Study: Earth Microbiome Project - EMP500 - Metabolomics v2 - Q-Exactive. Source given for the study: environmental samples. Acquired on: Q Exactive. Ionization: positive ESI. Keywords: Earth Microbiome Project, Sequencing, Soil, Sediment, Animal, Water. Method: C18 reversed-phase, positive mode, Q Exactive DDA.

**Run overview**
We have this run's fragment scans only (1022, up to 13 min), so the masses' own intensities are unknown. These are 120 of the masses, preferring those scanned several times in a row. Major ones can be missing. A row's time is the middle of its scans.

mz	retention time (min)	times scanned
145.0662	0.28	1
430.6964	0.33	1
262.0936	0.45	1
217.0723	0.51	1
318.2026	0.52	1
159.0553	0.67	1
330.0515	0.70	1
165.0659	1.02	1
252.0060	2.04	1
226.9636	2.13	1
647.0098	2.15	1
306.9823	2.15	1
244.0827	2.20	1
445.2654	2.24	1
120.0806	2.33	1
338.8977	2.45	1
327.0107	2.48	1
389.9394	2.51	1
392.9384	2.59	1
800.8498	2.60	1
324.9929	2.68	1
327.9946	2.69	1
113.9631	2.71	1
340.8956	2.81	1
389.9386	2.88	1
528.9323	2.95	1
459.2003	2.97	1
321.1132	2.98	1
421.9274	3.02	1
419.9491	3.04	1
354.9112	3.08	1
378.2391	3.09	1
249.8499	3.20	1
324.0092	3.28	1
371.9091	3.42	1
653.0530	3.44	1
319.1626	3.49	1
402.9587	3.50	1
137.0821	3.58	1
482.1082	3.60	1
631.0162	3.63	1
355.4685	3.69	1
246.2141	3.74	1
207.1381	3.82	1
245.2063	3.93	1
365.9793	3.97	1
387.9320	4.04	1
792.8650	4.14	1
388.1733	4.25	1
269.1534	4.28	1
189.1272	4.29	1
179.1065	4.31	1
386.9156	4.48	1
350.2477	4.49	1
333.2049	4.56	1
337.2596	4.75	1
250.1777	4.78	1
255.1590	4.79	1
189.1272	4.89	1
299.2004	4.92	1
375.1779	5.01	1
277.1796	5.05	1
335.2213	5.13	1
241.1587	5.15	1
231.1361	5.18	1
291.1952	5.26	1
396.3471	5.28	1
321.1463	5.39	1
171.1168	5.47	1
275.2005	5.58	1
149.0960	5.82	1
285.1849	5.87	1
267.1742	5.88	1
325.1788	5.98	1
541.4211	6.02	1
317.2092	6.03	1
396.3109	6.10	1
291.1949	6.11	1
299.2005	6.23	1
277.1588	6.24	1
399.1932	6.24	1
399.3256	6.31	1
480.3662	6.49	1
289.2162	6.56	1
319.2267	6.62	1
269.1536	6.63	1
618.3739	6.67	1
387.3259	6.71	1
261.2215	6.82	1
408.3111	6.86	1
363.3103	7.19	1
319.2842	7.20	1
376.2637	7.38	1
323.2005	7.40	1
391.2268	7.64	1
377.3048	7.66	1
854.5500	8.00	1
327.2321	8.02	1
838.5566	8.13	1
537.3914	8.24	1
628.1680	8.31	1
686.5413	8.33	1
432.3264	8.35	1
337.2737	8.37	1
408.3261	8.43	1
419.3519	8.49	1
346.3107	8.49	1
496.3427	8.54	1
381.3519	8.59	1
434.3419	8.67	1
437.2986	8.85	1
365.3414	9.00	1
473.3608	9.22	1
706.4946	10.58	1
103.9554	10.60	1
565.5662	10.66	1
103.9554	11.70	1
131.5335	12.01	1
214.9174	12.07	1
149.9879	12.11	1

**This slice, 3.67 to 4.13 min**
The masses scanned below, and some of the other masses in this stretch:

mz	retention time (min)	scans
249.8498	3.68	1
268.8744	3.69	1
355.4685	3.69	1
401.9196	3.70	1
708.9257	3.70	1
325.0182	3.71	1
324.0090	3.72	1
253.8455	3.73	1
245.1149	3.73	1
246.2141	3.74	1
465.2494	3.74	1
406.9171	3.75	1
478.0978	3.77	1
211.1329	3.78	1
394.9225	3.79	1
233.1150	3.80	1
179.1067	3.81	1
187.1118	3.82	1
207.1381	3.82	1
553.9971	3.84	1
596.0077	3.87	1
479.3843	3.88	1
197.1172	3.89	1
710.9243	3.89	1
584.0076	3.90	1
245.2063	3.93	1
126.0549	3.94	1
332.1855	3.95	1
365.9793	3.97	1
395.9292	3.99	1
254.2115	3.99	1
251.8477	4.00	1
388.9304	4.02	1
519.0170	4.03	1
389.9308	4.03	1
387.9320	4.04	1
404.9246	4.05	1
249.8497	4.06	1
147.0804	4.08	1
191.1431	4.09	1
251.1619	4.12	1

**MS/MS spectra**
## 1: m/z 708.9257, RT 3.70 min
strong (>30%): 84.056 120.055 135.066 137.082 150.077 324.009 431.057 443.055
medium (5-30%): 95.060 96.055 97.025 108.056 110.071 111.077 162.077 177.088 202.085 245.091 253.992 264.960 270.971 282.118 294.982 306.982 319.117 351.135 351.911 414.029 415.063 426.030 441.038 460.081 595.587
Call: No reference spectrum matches. No formula scored well. Low-mass fragments fit 162.077 C7H8N5+, 150.077 C6H8N5+, 137.082 C6H9N4+, 135.066 C6H7N4+, 120.055 C6H6N3+, 110.071 C5H8N3+, 108.056 C5H6N3+, 96.055 C4H6N3+, 95.060 C5H7N2+, 84.056 C3H6N3+.

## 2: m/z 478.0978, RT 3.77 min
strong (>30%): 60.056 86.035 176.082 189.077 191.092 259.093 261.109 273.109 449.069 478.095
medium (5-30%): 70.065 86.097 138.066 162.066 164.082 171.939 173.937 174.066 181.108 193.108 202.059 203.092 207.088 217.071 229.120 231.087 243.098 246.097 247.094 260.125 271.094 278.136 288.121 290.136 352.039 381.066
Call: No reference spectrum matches. No formula scored well. Low-mass fragments fit 162.066 C8H8N3O+, 138.066 C6H8N3O+, 86.097 C5H12N+, 70.065 C4H8N+.

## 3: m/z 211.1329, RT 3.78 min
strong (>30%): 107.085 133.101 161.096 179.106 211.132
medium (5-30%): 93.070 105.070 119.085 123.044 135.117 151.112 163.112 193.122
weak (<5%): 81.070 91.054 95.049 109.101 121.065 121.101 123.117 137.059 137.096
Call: Ion formula C12H19O3+; adduct and structure open. Confidence 1.00.
Fragment ions: 91.054 = C7H7+; 93.070 = C7H9+; 105.070 = C8H9+; 107.085 = C8H11+; 119.085 = C9H11+ loss of C3H8O3; 123.044 = C7H7O2+ loss of C5H12O; 133.101 = C10H13+ loss of C2H6O3; 135.117 = C10H15+ loss of C2H4O3; 151.112 = C10H15O+ loss of C2H4O2; 161.096 = C11H13O+; 163.112 = C11H15O+ loss of CH4O2; 179.106 = C11H15O2+ loss of CH4O; 193.122 = C12H17O2+ loss of H2O; 211.132 = C12H19O3+ precursor

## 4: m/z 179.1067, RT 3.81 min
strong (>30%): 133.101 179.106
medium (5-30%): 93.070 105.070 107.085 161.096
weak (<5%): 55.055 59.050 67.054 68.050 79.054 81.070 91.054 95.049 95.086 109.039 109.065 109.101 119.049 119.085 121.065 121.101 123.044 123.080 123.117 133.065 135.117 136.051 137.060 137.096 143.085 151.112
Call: Ion formula C11H15O2+; adduct and structure open. Confidence 1.00.
Fragment ions: 81.070 = C6H9+ loss of C5H6O2; 91.054 = C7H7+ loss of C4H8O2; 93.070 = C7H9+ loss of C4H6O2; 95.049 = C6H7O+ loss of C5H8O; 105.070 = C8H9+ loss of C3H6O2; 107.085 = C8H11+ loss of C3H4O2; 109.065 = C7H9O+ loss of C4H6O; 109.101 = C8H13+ loss of C3H2O2; 119.085 = C9H11+ loss of C2H4O2; 121.065 = C8H9O+ loss of C3H6O; 121.101 = C9H13+ loss of C2H2O2; 123.044 = C7H7O2+ loss of C4H8; 123.117 = C9H15+ loss of C2O2; 133.101 = C10H13+ loss of CH2O2; 135.117 = C10H15+ loss of CO2; 137.060 = C8H9O2+ loss of C3H6; 137.096 = C9H13O+ loss of C2H2O; 151.112 = C10H15O+ loss of CO; 161.096 = C11H13O+ loss of H2O; 179.106 = C11H15O2+ precursor

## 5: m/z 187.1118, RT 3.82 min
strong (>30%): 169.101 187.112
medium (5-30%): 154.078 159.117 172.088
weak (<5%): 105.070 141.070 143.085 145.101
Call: Ion formula C13H15O+; adduct and structure open. Confidence 0.98.
Fragment ions: 105.070 = C8H9+ loss of C5H6O; 145.101 = C11H13+ loss of C2H2O; 159.117 = C12H15+ loss of CO; 169.101 = C13H13+ loss of H2O; 172.088 = C12H12O+•; 187.112 = C13H15O+ precursor

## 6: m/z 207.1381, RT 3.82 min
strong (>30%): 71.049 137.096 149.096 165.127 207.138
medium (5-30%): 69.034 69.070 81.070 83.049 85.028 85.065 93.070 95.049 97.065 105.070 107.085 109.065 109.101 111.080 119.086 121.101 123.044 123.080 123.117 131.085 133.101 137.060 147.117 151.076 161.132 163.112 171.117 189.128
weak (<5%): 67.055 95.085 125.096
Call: Ion formula C13H19O2+; adduct and structure open. Confidence 0.99.
Fragment ions: 67.055 = C5H7+; 69.034 = C4H5O+; 69.070 = C5H9+; 71.049 = C4H7O+; 81.070 = C6H9+; 83.049 = C5H7O+; 85.028 = C4H5O2+; 85.065 = C5H9O+; 93.070 = C7H9+; 95.049 = C6H7O+; 95.085 = C7H11+; 97.065 = C6H9O+; 105.070 = C8H9+; 107.085 = C8H11+; 109.065 = C7H9O+ loss of C6H10O; 109.101 = C8H13+ loss of C5H6O2; 111.080 = C7H11O+ loss of C6H8O; 119.086 = C9H11+ loss of C4H8O2; 121.101 = C9H13+ loss of C4H6O2; 123.044 = C7H7O2+ loss of C6H12; 123.080 = C8H11O+ loss of C5H8O; 123.117 = C9H15+ loss of C4H4O2; 125.096 = C8H13O+ loss of C5H6O; 131.085 = C10H11+ loss of C3H8O2; 133.101 = C10H13+ loss of C3H6O2; 137.060 = C8H9O2+ loss of C5H10; 137.096 = C9H13O+ loss of C4H6O; 147.117 = C11H15+ loss of C2H4O2; 149.096 = C10H13O+ loss of C3H6O; 151.076 = C9H11O2+ loss of C4H8; 161.132 = C12H17+ loss of CH2O2; 163.112 = C11H15O+ loss of C2H4O; 165.127 = C11H17O+ loss of C2H2O; 171.117 = C13H15+ loss of 2 H2O; 189.128 = C13H17O+ loss of H2O; 207.138 = C13H19O2+ precursor

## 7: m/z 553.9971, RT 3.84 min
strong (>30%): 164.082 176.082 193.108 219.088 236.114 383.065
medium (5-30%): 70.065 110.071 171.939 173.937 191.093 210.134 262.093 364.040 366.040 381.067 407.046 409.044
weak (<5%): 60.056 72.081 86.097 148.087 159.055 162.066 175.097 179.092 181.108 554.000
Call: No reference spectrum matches. No formula scored well. Low-mass fragments fit 110.071 C5H8N3+, 70.065 C4H8N+.

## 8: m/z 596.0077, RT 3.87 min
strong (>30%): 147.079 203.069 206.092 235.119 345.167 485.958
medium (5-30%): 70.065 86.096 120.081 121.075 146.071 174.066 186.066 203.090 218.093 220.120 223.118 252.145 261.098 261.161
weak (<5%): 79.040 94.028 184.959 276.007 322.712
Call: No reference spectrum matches. No formula scored well. Low-mass fragments fit 146.071 C8H8N3+, 120.081 C8H10N+, 86.096 C5H12N+, 70.065 C4H8N+. Possible markers: 86.096 (leucine or isoleucine immonium).

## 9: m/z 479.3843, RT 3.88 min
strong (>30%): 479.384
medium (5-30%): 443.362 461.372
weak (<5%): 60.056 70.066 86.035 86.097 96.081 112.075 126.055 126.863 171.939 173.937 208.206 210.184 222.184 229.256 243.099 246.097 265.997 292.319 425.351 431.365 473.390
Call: Best ion formula, uncertain: C28H51N2O4+.

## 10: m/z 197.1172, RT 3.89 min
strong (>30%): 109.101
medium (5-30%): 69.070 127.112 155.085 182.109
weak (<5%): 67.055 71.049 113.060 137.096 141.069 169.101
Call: Ion formula C11H17O3+; adduct and structure open. Confidence 0.98.
Fragment ions: 69.070 = C5H9+; 109.101 = C8H13+ loss of C3H4O3; 127.112 = C8H15O+ loss of C3H2O2

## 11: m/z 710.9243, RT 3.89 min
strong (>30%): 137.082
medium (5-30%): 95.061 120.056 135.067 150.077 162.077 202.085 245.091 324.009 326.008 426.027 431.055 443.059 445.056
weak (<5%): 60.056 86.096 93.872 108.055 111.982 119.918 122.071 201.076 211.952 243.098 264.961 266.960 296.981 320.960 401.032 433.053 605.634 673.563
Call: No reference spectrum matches. No formula scored well. Low-mass fragments fit 162.077 C7H8N5+, 150.077 C6H8N5+, 137.082 C6H9N4+, 135.067 C6H7N4+, 120.056 C6H6N3+, 95.061 C5H7N2+.

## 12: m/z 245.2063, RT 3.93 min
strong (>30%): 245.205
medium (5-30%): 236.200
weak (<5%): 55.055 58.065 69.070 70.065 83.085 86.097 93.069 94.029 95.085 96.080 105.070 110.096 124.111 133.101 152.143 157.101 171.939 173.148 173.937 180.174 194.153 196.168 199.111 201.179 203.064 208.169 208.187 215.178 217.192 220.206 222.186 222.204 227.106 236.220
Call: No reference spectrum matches. No formula scored well. Low-mass fragments fit 86.097 C5H12N+, 83.085 C6H11+, 70.065 C4H8N+, 69.070 C5H9+, 58.065 C3H8N+, 55.055 C4H7+. Possible markers: 86.097 (leucine or isoleucine immonium).

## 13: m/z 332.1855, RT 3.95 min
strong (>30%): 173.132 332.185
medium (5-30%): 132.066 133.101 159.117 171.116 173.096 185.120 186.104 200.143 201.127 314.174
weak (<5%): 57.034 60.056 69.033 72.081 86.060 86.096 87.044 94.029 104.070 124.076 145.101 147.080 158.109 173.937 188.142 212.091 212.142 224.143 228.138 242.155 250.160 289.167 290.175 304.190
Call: Ion formula C19H26NO4+; adduct and structure open. Confidence 1.00.
Fragment ions: 57.034 = C3H5O+; 69.033 = C4H5O+; 72.081 = C4H10N+; 86.060 = C4H8NO+; 86.096 = C5H12N+; 87.044 = C4H7O2+; 94.029 = C5H4NO+; 104.070 = C4H10NO2+; 124.076 = C7H10NO+; 132.066 = C5H10NO3+; 133.101 = C10H13+; 145.101 = C11H13+; 147.080 = C10H11O+; 158.109 = C12H14+•; 159.117 = C12H15+; 171.116 = C13H15+; 173.096 = C12H13O+; 173.132 = C13H17+; 185.120 = C13H15N+•; 186.104 = C13H14O+•; 188.142 = C13H18N+; 200.143 = C14H18N+; 201.127 = C14H17O+; 212.091 = C10H14NO4+; 224.143 = C16H18N+; 228.138 = C15H18NO+; 242.155 = C16H20NO+ loss of C3H6O3; 290.175 = C17H24NO3+ loss of C2H2O; 304.190 = C18H26NO3+ loss of CO; 332.185 = C19H26NO4+ precursor

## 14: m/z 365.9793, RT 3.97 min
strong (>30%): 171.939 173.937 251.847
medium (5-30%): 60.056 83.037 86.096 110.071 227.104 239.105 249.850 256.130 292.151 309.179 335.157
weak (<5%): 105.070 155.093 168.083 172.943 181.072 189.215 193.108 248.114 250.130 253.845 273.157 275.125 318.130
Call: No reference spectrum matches. No formula scored well. Low-mass fragments fit 110.071 C5H8N3+, 86.096 C5H12N+. Possible markers: 86.096 (leucine or isoleucine immonium).

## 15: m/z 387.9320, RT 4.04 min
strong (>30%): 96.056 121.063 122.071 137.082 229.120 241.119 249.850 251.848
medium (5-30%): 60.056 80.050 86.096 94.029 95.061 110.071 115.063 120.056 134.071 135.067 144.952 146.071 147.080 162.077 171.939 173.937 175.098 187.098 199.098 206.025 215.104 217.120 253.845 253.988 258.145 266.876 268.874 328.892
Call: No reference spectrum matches. No formula scored well. Low-mass fragments fit 162.077 C7H8N5+, 146.071 C8H8N3+, 137.082 C6H9N4+, 135.067 C6H7N4+, 134.071 C7H8N3+, 122.071 C6H8N3+, 120.056 C6H6N3+, 110.071 C5H8N3+, 96.056 C4H6N3+, 95.061 C5H7N2+, 94.029 C5H4NO+, 86.096 C5H12N+, 80.050 C5H6N+.

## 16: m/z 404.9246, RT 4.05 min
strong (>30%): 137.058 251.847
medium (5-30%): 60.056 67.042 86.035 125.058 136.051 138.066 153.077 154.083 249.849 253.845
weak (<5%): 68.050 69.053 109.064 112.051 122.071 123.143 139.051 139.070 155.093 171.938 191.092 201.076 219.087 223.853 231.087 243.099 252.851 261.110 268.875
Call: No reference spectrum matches. No formula scored well. Low-mass fragments fit 153.077 C6H9N4O+, 138.066 C6H8N3O+.

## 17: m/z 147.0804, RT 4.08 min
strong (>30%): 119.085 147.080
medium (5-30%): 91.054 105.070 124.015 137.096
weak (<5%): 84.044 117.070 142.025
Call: Ion formula C10H11O+; adduct and structure open. Confidence 1.00.
Fragment ions: 91.054 = C7H7+ loss of C3H4O; 105.070 = C8H9+ loss of C2H2O; 117.070 = C9H9+ loss of CH2O; 119.085 = C9H11+ loss of CO; 147.080 = C10H11O+ precursor

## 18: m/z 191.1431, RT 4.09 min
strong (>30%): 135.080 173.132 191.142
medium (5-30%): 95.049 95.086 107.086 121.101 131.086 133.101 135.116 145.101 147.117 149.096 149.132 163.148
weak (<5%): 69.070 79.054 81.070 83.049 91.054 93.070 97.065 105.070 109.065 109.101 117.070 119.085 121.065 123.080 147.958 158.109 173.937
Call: Ion formula C13H19O+; adduct and structure open. Confidence 1.00.
Possible structures (probability): 4-(2,6,6-trimethylcyclohex-2-en-1-ylidene)but-3-en-2-one, CC(=O)C=C=C1C(C)=CCCC1(C)C as [M+H]+: 13%; hydroxy-beta-ionone, CC(=O)C=CC1=C(C)CC(O)CC1(C)C as [M+H-H2O]+: 6%; none of these: 81%
Fragment ions: 93.070 = C7H9+ loss of C6H10O; 95.049 = C6H7O+ loss of C7H12; 95.086 = C7H11+ loss of C6H8O; 97.065 = C6H9O+ loss of C7H10; 105.070 = C8H9+ loss of C5H10O; 107.086 = C8H11+ loss of C5H8O; 109.065 = C7H9O+ loss of C6H10; 121.065 = C8H9O+ loss of C5H10; 121.101 = C9H13+ loss of C4H6O; 131.086 = C10H11+ loss of C3H8O; 133.101 = C10H13+ loss of C3H6O; 135.080 = C9H11O+ loss of C4H8; 135.116 = C10H15+ loss of C3H4O; 145.101 = C11H13+ loss of C2H6O; 147.117 = C11H15+ loss of C2H4O; 149.096 = C10H13O+ loss of C3H6; 149.132 = C11H17+ loss of C2H2O; 163.148 = C12H19+ loss of CO; 173.132 = C13H17+ loss of H2O; 191.142 = C13H19O+ precursor

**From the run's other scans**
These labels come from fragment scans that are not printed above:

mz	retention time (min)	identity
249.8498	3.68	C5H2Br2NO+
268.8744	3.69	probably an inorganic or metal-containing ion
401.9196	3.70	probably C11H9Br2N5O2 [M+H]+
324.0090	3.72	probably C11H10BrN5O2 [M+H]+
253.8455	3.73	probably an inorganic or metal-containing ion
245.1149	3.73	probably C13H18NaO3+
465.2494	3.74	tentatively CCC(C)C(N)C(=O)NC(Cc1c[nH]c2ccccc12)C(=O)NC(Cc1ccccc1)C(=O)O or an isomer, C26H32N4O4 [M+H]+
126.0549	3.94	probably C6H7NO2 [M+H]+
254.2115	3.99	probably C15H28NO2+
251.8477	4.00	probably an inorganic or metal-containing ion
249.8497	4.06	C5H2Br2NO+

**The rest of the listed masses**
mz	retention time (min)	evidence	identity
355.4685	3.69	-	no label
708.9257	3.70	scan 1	no label
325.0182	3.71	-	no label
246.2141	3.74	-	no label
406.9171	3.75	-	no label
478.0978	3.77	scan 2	no label
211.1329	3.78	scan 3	C12H19O3+
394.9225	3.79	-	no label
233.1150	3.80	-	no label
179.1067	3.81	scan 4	C11H15O2+
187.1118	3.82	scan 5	C13H15O+
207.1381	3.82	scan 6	C13H19O2+
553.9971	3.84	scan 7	no label
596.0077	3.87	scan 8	no label
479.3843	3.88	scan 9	tentatively C28H51N2O4+
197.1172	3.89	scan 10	C11H17O3+
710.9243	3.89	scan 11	no label
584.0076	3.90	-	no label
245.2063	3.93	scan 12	no label
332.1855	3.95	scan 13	C19H26NO4+
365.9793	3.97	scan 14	no label
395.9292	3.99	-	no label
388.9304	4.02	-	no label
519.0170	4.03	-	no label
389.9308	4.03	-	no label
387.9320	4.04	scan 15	no label
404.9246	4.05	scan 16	no label
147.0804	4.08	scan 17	C10H11O+
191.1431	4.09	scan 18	C13H19O+
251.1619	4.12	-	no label